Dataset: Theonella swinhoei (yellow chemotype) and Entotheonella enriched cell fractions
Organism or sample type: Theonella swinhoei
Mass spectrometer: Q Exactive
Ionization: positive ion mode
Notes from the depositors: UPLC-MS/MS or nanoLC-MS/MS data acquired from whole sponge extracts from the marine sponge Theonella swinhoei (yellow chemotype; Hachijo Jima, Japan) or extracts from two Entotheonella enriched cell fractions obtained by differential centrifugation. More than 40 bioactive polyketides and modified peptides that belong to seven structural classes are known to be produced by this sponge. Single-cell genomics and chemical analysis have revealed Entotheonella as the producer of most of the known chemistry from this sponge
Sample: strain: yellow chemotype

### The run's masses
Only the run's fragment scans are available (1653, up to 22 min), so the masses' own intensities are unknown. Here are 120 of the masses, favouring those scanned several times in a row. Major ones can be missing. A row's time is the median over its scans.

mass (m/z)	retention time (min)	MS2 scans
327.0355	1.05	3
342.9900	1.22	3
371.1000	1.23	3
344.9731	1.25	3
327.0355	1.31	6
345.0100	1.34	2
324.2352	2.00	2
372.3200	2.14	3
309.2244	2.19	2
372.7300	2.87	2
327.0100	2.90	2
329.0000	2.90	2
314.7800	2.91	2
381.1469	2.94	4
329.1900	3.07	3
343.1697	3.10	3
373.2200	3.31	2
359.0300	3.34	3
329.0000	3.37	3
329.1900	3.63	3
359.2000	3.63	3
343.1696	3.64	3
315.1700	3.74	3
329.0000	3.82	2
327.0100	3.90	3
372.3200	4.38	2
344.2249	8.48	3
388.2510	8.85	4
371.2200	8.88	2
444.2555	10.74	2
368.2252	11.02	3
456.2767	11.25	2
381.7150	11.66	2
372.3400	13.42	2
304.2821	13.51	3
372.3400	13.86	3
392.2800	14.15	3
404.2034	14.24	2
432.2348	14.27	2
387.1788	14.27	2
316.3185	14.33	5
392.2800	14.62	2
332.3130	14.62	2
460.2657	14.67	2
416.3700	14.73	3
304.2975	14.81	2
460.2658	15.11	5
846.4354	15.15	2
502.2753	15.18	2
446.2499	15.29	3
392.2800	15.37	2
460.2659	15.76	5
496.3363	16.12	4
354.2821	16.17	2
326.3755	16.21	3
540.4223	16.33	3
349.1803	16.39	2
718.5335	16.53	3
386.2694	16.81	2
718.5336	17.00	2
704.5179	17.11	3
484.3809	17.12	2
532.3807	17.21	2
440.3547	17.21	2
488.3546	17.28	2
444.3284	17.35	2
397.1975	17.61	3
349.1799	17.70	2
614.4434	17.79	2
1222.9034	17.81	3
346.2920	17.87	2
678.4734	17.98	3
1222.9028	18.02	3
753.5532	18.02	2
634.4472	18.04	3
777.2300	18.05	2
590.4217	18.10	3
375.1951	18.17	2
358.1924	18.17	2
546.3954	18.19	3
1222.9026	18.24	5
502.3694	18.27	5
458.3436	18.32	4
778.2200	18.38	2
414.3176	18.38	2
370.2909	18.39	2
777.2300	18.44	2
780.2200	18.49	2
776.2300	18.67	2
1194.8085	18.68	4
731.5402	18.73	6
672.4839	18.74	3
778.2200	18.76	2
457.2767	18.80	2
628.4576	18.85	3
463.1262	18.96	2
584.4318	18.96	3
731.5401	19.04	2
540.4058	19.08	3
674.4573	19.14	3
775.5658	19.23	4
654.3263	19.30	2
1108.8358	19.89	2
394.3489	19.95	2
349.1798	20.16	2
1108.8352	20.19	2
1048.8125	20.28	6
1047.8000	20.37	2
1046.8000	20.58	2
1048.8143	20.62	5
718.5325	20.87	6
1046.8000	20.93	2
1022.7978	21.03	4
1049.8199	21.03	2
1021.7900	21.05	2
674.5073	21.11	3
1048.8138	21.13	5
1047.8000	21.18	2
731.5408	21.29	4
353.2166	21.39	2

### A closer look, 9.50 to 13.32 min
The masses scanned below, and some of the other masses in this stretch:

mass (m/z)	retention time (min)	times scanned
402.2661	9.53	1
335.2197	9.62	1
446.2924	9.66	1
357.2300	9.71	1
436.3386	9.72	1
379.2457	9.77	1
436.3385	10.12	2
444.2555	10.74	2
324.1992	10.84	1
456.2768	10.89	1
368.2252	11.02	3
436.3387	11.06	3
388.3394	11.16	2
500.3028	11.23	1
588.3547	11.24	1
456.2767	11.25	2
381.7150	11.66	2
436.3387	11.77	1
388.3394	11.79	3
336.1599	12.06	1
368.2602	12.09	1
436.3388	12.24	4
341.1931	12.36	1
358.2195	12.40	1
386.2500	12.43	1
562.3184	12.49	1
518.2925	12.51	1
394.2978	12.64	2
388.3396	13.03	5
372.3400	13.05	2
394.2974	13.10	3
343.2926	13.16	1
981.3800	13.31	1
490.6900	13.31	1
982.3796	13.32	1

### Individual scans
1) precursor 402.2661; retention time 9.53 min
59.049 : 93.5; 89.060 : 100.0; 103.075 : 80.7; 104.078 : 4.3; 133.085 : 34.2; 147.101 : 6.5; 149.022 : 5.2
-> [M+NH4]+ of C17H36O9; a weak lead is COCCOCCOCCOCCOCCOCCOCCOCCO or something close to it. Confidence 0.52.
Candidates for C17H36O9 [M+NH4]+, with the chance of each: COCCOCCOCCOCCOCCOCCOCCOCCO, p=40%; something else, p=60%
Peak assignments: m/z 59.049 C3H7O+; m/z 89.060 C4H9O2+; m/z 103.075 C5H11O2+; m/z 133.085 C6H13O3+; m/z 147.101 C7H15O3+; m/z 149.022 C8H5O3+

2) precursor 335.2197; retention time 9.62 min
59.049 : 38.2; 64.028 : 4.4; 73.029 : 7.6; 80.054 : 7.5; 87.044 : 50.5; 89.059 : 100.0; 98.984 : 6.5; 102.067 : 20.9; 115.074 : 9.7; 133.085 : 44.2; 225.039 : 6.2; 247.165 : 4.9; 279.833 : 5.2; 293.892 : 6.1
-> Best ion formula, uncertain: C20H31O4+. Confidence 0.79.
Candidates for C20H30O4 [M+H]+, with the chance of each: Prostaglandin J2, CCCCCC(O)C=CC1C(=O)C=CC1CC=CCCCC(=O)O, p=18%; something else, p=82%
Peak assignments: m/z 59.049 C3H7O+; m/z 73.029 C3H5O2+; m/z 87.044 C4H7O2+; m/z 115.074 C6H11O2+

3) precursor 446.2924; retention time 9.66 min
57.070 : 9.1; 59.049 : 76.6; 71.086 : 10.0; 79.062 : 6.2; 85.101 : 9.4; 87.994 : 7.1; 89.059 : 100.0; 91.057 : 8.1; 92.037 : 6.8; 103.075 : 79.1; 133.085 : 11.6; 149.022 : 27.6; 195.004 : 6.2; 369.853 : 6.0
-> [M+NH4]+ of C19H40O10; a weak lead is nonaethylene glycol monomethyl ether, COCCOCCOCCOCCOCCOCCOCCOCCOCCO or something close to it. Confidence 0.51.
Candidates for C19H40O10 [M+NH4]+, with the chance of each: nonaethylene glycol monomethyl ether, COCCOCCOCCOCCOCCOCCOCCOCCOCCO, p=46%; something else, p=54%
Peak assignments: m/z 57.070 C4H9+; m/z 59.049 C3H7O+; m/z 71.086 C5H11+; m/z 85.101 C6H13+; m/z 89.059 C4H9O2+; m/z 103.075 C5H11O2+; m/z 133.085 C6H13O3+; m/z 149.022 C8H5O3+

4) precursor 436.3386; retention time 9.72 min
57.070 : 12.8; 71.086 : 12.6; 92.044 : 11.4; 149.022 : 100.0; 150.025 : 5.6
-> [M+NH4]+ of C26H42O4; probably Diisononyl phthalate, CC(C)CCCCCCOC(=O)c1ccccc1C(=O)OCCCCCCC(C)C or a near isomer. Confidence 0.86. Class: Benzene and substituted derivatives.
Candidates for C26H42O4 [M+NH4]+, with the chance of each: Diisononyl phthalate, CC(C)CCCCCCOC(=O)c1ccccc1C(=O)OCCCCCCC(C)C, p=40%; Bis(3,5,5-trimethylhexyl) phthalate, CC(CCOC(=O)c1ccccc1C(=O)OCCC(C)CC(C)(C)C)CC(C)(C)C, p=6%; Dinonyl phthalate, CCCCCCCCCOC(=O)c1ccccc1C(=O)OCCCCCCCCC, p=4%; something else, p=50%
Peak assignments: m/z 57.070 C4H9+; m/z 71.086 C5H11+; m/z 149.022 C8H5O3+

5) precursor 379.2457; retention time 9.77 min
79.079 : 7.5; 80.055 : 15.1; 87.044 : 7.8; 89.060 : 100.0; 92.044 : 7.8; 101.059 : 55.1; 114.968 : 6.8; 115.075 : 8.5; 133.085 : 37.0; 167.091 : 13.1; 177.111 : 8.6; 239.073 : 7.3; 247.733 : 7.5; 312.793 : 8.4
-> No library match. Tentative formulas, best first: C22H35O5+, score 0.56. If right, neutral C22H34O5, [M+H]+. Under C22H35O5+: peaks explained: 115.075 C6H11O2+, 101.059 C5H9O2+, 87.044 C4H7O2+.

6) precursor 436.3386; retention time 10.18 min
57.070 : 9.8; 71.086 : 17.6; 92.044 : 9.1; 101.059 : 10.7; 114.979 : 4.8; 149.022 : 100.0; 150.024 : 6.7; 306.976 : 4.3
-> [M+NH4]+ of C26H42O4; probably Diisononyl phthalate, CC(C)CCCCCCOC(=O)c1ccccc1C(=O)OCCCCCCC(C)C or a near isomer. Confidence 0.85.
Candidates for C26H42O4 [M+NH4]+, with the chance of each: Diisononyl phthalate, CC(C)CCCCCCOC(=O)c1ccccc1C(=O)OCCCCCCC(C)C, p=39%; Bis(3,5,5-trimethylhexyl) phthalate, CC(CCOC(=O)c1ccccc1C(=O)OCCC(C)CC(C)(C)C)CC(C)(C)C, p=6%; Dinonyl phthalate, CCCCCCCCCOC(=O)c1ccccc1C(=O)OCCCCCCCCC, p=4%; something else, p=51%
Peak assignments: m/z 57.070 C4H9+; m/z 71.086 C5H11+; m/z 101.059 C5H9O2+; m/z 149.022 C8H5O3+

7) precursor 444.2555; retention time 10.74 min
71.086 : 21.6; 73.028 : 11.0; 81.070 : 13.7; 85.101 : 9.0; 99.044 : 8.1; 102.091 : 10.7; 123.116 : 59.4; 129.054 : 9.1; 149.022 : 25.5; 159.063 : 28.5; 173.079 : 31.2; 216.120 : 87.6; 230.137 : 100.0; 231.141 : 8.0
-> Best ion formula, uncertain: C22H38NO8+. Confidence 0.69.
Candidates for C22H37NO8 [M+H]+, with the chance of each: CCOC(=O)CCC(=O)OCCN1C(C)(C)CC(OC(=O)CCC(=O)OC)CC1(C)C (in silico), p=12%; something else, p=88%
Peak assignments: m/z 71.086 C5H11+; m/z 73.028 C3H5O2+; m/z 81.070 C6H9+; m/z 85.101 C6H13+; m/z 99.044 C5H7O2+; m/z 102.091 C5H12NO+; m/z 123.116 C9H15+; m/z 129.054 C6H9O3+; m/z 149.022 C8H5O3+; m/z 159.063 C7H11O4+; m/z 173.079 C8H13O4+; m/z 230.137 C11H20NO4+

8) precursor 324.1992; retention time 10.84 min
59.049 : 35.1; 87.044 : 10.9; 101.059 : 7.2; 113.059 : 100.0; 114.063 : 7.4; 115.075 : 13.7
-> Ion C14H30NO7+, likely [M+NH4]+ of C14H26O7; structure open. Confidence 0.95.
Peak assignments: m/z 59.049 C3H7O+; m/z 87.044 C4H7O2+; m/z 101.059 C5H9O2+; m/z 113.059 C6H9O2+; m/z 115.075 C6H11O2+

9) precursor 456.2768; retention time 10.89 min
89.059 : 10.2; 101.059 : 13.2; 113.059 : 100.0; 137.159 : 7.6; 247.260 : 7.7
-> Ion C20H42NO10+, likely [M+NH4]+ of C20H38O10; structure open. This scan alone may not settle the call. Confidence 0.71.
Candidates for C20H38O10 [M+NH4]+, with the chance of each: C=C(C)C(=O)OCCOCCOCCOCCOCCOCCOCCOCCO, p=45%; C#COCCOCCOCCOCCOCCOCCOCCOCCOCCO, p=3%; something else, p=52%
Peak assignments: m/z 89.059 C4H9O2+; m/z 101.059 C5H9O2+; m/z 113.059 C6H9O2+

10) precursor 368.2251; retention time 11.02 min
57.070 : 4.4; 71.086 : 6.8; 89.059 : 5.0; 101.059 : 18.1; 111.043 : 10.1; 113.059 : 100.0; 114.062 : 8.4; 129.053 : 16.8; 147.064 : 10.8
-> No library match. Tentative formulas, best first: C16H34NO8+, score 0.90. If right, neutral C16H30O8, [M+NH4]+. Under C16H34NO8+: peaks explained: 147.064 C6H11O4+, 129.053 C6H9O3+, 113.059 C6H9O2+, 111.043 C6H7O2+, 101.059 C5H9O2+, 89.059 C4H9O2+, 71.086 C5H11+, 57.070 C4H9+.

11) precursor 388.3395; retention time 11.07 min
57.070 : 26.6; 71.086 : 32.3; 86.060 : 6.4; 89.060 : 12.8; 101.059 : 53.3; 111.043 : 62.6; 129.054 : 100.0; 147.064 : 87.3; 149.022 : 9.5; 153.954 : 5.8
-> Ion formula C22H46NO4+; adduct and structure open. Confidence 1.00.
Peak assignments: m/z 57.070 C4H9+; m/z 71.086 C5H11+; m/z 101.059 C5H9O2+; m/z 111.043 C6H7O2+; m/z 129.054 C6H9O3+; m/z 147.064 C6H11O4+

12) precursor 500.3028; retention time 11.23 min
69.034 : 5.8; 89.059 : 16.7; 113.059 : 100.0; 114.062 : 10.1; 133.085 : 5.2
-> Ion C22H46NO11+, likely [M+NH4]+ of C22H42O11; structure open. Confidence 0.74.
Candidates for C22H42O11 [M+NH4]+, with the chance of each: C=C(C)C(=O)OCCOCCOCCOCCOCCOCCOCCOCCOCCO, p=48%; something else, p=52%
Peak assignments: m/z 69.034 C4H5O+; m/z 89.059 C4H9O2+; m/z 113.059 C6H9O2+; m/z 133.085 C6H13O3+

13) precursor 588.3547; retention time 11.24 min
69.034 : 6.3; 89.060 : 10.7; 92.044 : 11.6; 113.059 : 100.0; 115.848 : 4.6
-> Best ion formula, uncertain: C26H54NO13+. Confidence 0.89.
Candidates for C26H50O13 [M+NH4]+, with the chance of each: C=C(C)C(=O)OCCOCCOCCOCCOCCOCCOCCOCCOCCOCCOCCO, p=28%; CC(=CCCOCCOCCOCCOCCOCCOCCOCCOCCOCCOCCO)C(=O)O, p=5%; something else, p=67%
Peak assignments: m/z 69.034 C4H5O+; m/z 89.060 C4H9O2+; m/z 113.059 C6H9O2+

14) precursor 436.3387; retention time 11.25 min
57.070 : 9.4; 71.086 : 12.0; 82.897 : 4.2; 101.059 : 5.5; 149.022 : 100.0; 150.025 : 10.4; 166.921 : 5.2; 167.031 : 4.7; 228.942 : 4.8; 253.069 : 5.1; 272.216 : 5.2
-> Ion C26H46NO4+, likely [M+NH4]+ of C26H42O4; structure open. Confidence 0.90.
Candidates for C26H42O4 [M+NH4]+, with the chance of each: Dinonyl phthalate, CCCCCCCCCOC(=O)c1ccccc1C(=O)OCCCCCCCCC, p=11%; Octyl decyl phthalate, CCCCCCCCCCOC(=O)c1ccccc1C(=O)OCCCCCCCC, p=5%; 1-O-heptyl 2-O-undecyl benzene-1,2-dicarboxylate, CCCCCCCCCCCOC(=O)c1ccccc1C(=O)OCCCCCCC, p=4%; bis(2-ethylheptyl) benzene-1,2-dicarboxylate, CCCCCC(CC)COC(=O)c1ccccc1C(=O)OCC(CC)CCCCC, p=3%; something else, p=77%
Peak assignments: m/z 57.070 C4H9+; m/z 71.086 C5H11+; m/z 101.059 C5H9O2+; m/z 149.022 C8H5O3+

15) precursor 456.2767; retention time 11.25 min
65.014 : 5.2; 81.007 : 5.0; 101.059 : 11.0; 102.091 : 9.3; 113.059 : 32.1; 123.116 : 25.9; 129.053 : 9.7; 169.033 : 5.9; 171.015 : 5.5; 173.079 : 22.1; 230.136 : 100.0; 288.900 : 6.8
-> Best ion formula, uncertain: C20H42NO10+. This scan alone may not settle the call. Confidence 0.86.
Peak assignments: m/z 101.059 C5H9O2+; m/z 113.059 C6H9O2+; m/z 123.116 C9H15+; m/z 129.053 C6H9O3+; m/z 169.033 C4H9O7+; m/z 230.136 C11H20NO4+

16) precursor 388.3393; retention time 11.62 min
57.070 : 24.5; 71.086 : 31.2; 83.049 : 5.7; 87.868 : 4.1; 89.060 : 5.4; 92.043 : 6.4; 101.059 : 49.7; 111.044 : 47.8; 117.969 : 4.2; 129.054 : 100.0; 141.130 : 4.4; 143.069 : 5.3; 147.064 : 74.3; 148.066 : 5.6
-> Likely Di(2-ethylhexyl) adipate, CCCCC(CC)COC(=O)CCCCC(=O)OCC(CC)CCCC (C22H42O4, [M+NH4]+). Confidence 0.77.
Candidates for C22H42O4 [M+NH4]+, with the chance of each: Di(2-ethylhexyl) adipate, CCCCC(CC)COC(=O)CCCCC(=O)OCC(CC)CCCC, p=77%; something else, p=23%
Peak assignments: m/z 57.070 C4H9+ (piece *CCCC); m/z 71.086 C5H11+; m/z 83.049 C5H7O+; m/z 101.059 C5H9O2+; m/z 111.044 C6H7O2+; m/z 129.054 C6H9O3+; m/z 143.069 C7H11O3+; m/z 147.064 C6H11O4+

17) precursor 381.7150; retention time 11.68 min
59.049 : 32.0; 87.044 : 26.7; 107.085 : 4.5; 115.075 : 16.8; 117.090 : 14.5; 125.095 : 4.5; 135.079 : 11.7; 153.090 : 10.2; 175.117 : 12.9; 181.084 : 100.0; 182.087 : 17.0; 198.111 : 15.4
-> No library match. No formula scored well. Fragments with one fitting formula: 117.090 C6H13O2+, 115.075 C6H11O2+, 87.044 C4H7O2+, 59.049 C3H7O+.

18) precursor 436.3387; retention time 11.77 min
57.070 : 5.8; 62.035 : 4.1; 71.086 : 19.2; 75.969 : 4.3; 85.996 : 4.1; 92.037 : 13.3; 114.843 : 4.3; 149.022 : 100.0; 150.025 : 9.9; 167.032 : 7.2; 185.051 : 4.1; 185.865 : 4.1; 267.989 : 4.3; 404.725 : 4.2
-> Ion C26H46NO4+, likely [M+NH4]+ of C26H42O4; structure open. This scan alone may not settle the call. Confidence 0.90.
Peak assignments: m/z 57.070 C4H9+; m/z 71.086 C5H11+; m/z 149.022 C8H5O3+; m/z 167.032 C8H7O4+

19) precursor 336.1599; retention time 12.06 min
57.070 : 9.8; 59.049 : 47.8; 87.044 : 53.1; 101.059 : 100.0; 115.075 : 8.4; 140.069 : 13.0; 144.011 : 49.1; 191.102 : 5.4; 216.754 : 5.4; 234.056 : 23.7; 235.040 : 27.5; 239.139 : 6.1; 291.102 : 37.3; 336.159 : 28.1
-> Best ion formula, uncertain: C18H26NO3S+. Confidence 0.51.
Peak assignments: m/z 57.070 C4H9+; m/z 59.049 C3H7O+; m/z 87.044 C4H7O2+; m/z 101.059 C5H9O2+; m/z 115.075 C6H11O2+; m/z 140.069 C7H10NO2+; m/z 144.011 C5H6NO2S+; m/z 234.056 C12H12NO2S+; m/z 235.040 C12H11O3S+; m/z 291.102 C16H19O3S+; m/z 336.159 precursor

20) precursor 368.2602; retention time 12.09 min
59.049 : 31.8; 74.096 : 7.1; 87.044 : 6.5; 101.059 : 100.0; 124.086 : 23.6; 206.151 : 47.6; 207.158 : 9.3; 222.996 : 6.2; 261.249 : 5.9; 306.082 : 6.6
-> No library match. No formula scored well. Fragments with one fitting formula: 124.086 C6H10N3+, 101.059 C5H9O2+, 87.044 C4H7O2+, 74.096 C4H12N+, 59.049 C3H7O+.

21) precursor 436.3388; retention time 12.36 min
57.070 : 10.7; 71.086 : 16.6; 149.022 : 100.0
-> Ion C26H46NO4+, likely [M+NH4]+ of C26H42O4; structure open. Confidence 0.91. Class: Benzene and substituted derivatives.
Candidates for C26H42O4 [M+NH4]+, with the chance of each: Dinonyl phthalate, CCCCCCCCCOC(=O)c1ccccc1C(=O)OCCCCCCCCC, p=11%; Octyl decyl phthalate, CCCCCCCCCCOC(=O)c1ccccc1C(=O)OCCCCCCCC, p=5%; 1-O-heptyl 2-O-undecyl benzene-1,2-dicarboxylate, CCCCCCCCCCCOC(=O)c1ccccc1C(=O)OCCCCCCC, p=4%; bis(2-ethylheptyl) benzene-1,2-dicarboxylate, CCCCCC(CC)COC(=O)c1ccccc1C(=O)OCC(CC)CCCCC, p=3%; something else, p=77%
Peak assignments: m/z 57.070 C4H9+; m/z 71.086 C5H11+; m/z 149.022 C8H5O3+

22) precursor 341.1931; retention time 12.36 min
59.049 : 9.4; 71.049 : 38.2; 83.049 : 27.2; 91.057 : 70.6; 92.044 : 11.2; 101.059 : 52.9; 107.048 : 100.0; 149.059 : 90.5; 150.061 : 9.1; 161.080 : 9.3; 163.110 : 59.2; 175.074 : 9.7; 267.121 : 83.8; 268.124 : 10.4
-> Ion C18H29O6+, likely [M+H]+ of C18H28O6; structure open. Confidence 0.95.
Candidates for C18H28O6 [M+H]+, with the chance of each: CC(C)(C)c1cc(CCC(=O)OCC(CO)(CO)CO)ccc1O (in silico), p=21%; something else, p=79%
Peak assignments: m/z 59.049 C3H7O+; m/z 71.049 C4H7O+; m/z 83.049 C5H7O+; m/z 101.059 C5H9O2+; m/z 107.048 C7H7O+; m/z 149.059 C9H9O2+; m/z 161.080 C7H13O4+; m/z 163.110 C11H15O+; m/z 175.074 C11H11O2+; m/z 267.121 C14H19O5+

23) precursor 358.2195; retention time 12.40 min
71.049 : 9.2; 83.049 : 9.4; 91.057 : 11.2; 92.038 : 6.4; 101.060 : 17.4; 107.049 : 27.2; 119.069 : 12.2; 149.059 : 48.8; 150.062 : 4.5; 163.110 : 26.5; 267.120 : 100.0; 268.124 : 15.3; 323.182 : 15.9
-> Appears at about the same time as scan 22, and the two masses fit one molecule, C18H28O6, as [M+H]+ there and [M+NH4]+ here. So this ion is probably C18H32NO6+.
Peak assignments: m/z 71.049 C4H7O+; m/z 83.049 C5H7O+; m/z 101.060 C5H9O2+; m/z 107.049 C7H7O+; m/z 119.069 C5H11O3+; m/z 149.059 C9H9O2+; m/z 163.110 C11H15O+; m/z 323.182 C18H27O5+

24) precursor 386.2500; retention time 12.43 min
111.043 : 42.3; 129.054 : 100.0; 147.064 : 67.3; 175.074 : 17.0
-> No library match. Tentative formulas, best first: C20H36NO6+, score 0.85. Under C20H36NO6+: assigned product ions: 175.074 C11H11O2+, 147.064 C6H11O4+, 129.054 C6H9O3+, 111.043 C6H7O2+.

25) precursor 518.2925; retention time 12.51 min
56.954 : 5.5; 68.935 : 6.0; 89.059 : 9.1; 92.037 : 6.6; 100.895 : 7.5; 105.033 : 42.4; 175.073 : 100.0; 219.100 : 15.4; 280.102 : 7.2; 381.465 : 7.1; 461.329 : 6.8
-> Best ion formula, uncertain: C25H44NO10+. Confidence 0.53.
Peak assignments: m/z 89.059 C4H9O2+; m/z 105.033 C7H5O+; m/z 175.073 C11H11O2+; m/z 219.100 C13H15O3+; m/z 280.102 C10H18NO8+

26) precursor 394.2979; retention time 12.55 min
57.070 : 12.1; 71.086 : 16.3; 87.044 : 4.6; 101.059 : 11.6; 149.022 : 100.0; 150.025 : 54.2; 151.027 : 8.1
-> Best ion formula, uncertain: C22H42NaO4+. The selected precursor is its M+1 isotope peak.

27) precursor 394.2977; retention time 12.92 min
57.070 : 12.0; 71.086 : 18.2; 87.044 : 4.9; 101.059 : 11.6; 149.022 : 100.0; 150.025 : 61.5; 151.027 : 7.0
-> Best ion formula, uncertain: C22H42NaO4+. The selected precursor is its M+1 isotope peak.

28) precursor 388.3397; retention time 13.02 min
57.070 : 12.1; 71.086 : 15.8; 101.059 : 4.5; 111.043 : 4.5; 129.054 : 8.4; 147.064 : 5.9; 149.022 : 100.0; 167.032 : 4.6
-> Ion formula C22H46NO4+; adduct and structure open.

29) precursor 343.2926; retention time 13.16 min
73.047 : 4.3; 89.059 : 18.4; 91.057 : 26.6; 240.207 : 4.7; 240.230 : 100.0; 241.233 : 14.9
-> Ion formula C19H39N2O3+; adduct and structure open. Confidence 1.00.
Peak assignments: m/z 240.230 C15H30NO+

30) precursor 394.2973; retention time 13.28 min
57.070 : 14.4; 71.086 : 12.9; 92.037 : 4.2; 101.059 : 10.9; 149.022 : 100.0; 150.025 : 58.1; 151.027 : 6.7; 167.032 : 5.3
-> Best ion formula, uncertain: C22H42NaO4+. The selected precursor is its M+1 isotope peak.

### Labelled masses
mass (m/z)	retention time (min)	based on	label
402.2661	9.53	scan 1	tentatively COCCOCCOCCOCCOCCOCCOCCOCCO or an isomer, C17H36O9 [M+NH4]+, usually a lab contaminant
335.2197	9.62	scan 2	tentatively C20H31O4+
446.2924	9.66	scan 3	tentatively nonaethylene glycol monomethyl ether or an isomer, C19H40O10 [M+NH4]+, usually a lab contaminant
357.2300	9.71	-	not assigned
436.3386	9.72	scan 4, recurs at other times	likely Diisononyl phthalate or an isomer, C26H42O4 [M+NH4]+, usually a lab contaminant (perhaps background, or a peak's tail)
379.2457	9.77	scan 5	not assigned
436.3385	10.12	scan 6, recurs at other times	likely Diisononyl phthalate or an isomer, C26H42O4 [M+NH4]+, usually a lab contaminant (perhaps background, or a peak's tail)
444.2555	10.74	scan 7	tentatively C22H38NO8+
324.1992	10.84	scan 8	probably C14H26O7 [M+NH4]+
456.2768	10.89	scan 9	probably C20H38O10 [M+NH4]+
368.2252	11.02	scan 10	not assigned
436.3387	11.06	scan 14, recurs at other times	probably C26H42O4 [M+NH4]+ (perhaps background, or a peak's tail)
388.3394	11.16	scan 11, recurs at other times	C22H46NO4+ (perhaps background, or a peak's tail)
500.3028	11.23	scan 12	probably C22H42O11 [M+NH4]+
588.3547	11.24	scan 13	tentatively C26H54NO13+
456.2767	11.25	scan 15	tentatively C20H42NO10+
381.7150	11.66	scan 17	not assigned
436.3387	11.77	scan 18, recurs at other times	probably C26H42O4 [M+NH4]+ (perhaps background, or a peak's tail)
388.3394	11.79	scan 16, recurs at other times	likely Di(2-ethylhexyl) adipate, C22H42O4 [M+NH4]+, usually a lab contaminant (perhaps background, or a peak's tail)
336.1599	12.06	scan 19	tentatively C18H26NO3S+
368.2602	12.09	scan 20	not assigned
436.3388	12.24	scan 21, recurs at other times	probably C26H42O4 [M+NH4]+ (perhaps background, or a peak's tail)
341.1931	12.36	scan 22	probably C18H28O6 [M+H]+
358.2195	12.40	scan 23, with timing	probably [M+NH4]+ of the molecule that gives 341.1931 (C18H28O6)
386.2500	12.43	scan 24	not assigned
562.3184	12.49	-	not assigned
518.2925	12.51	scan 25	tentatively C25H44NO10+
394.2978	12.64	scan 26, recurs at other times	perhaps an isotope peak of C22H42NaO4+ (perhaps background, or a peak's tail)
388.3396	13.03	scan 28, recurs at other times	probably C22H46NO4+ (perhaps background, or a peak's tail)
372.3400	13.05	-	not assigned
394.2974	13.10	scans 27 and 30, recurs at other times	perhaps an isotope peak of C22H42NaO4+ (perhaps background, or a peak's tail)
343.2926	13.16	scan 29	C19H39N2O3+
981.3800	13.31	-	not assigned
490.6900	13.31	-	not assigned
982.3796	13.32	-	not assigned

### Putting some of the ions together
- At 12.36 min, 2 masses probably come from one molecule, C18H28O6: 341.1931 [M+H]+ and 358.2195 [M+NH4]+.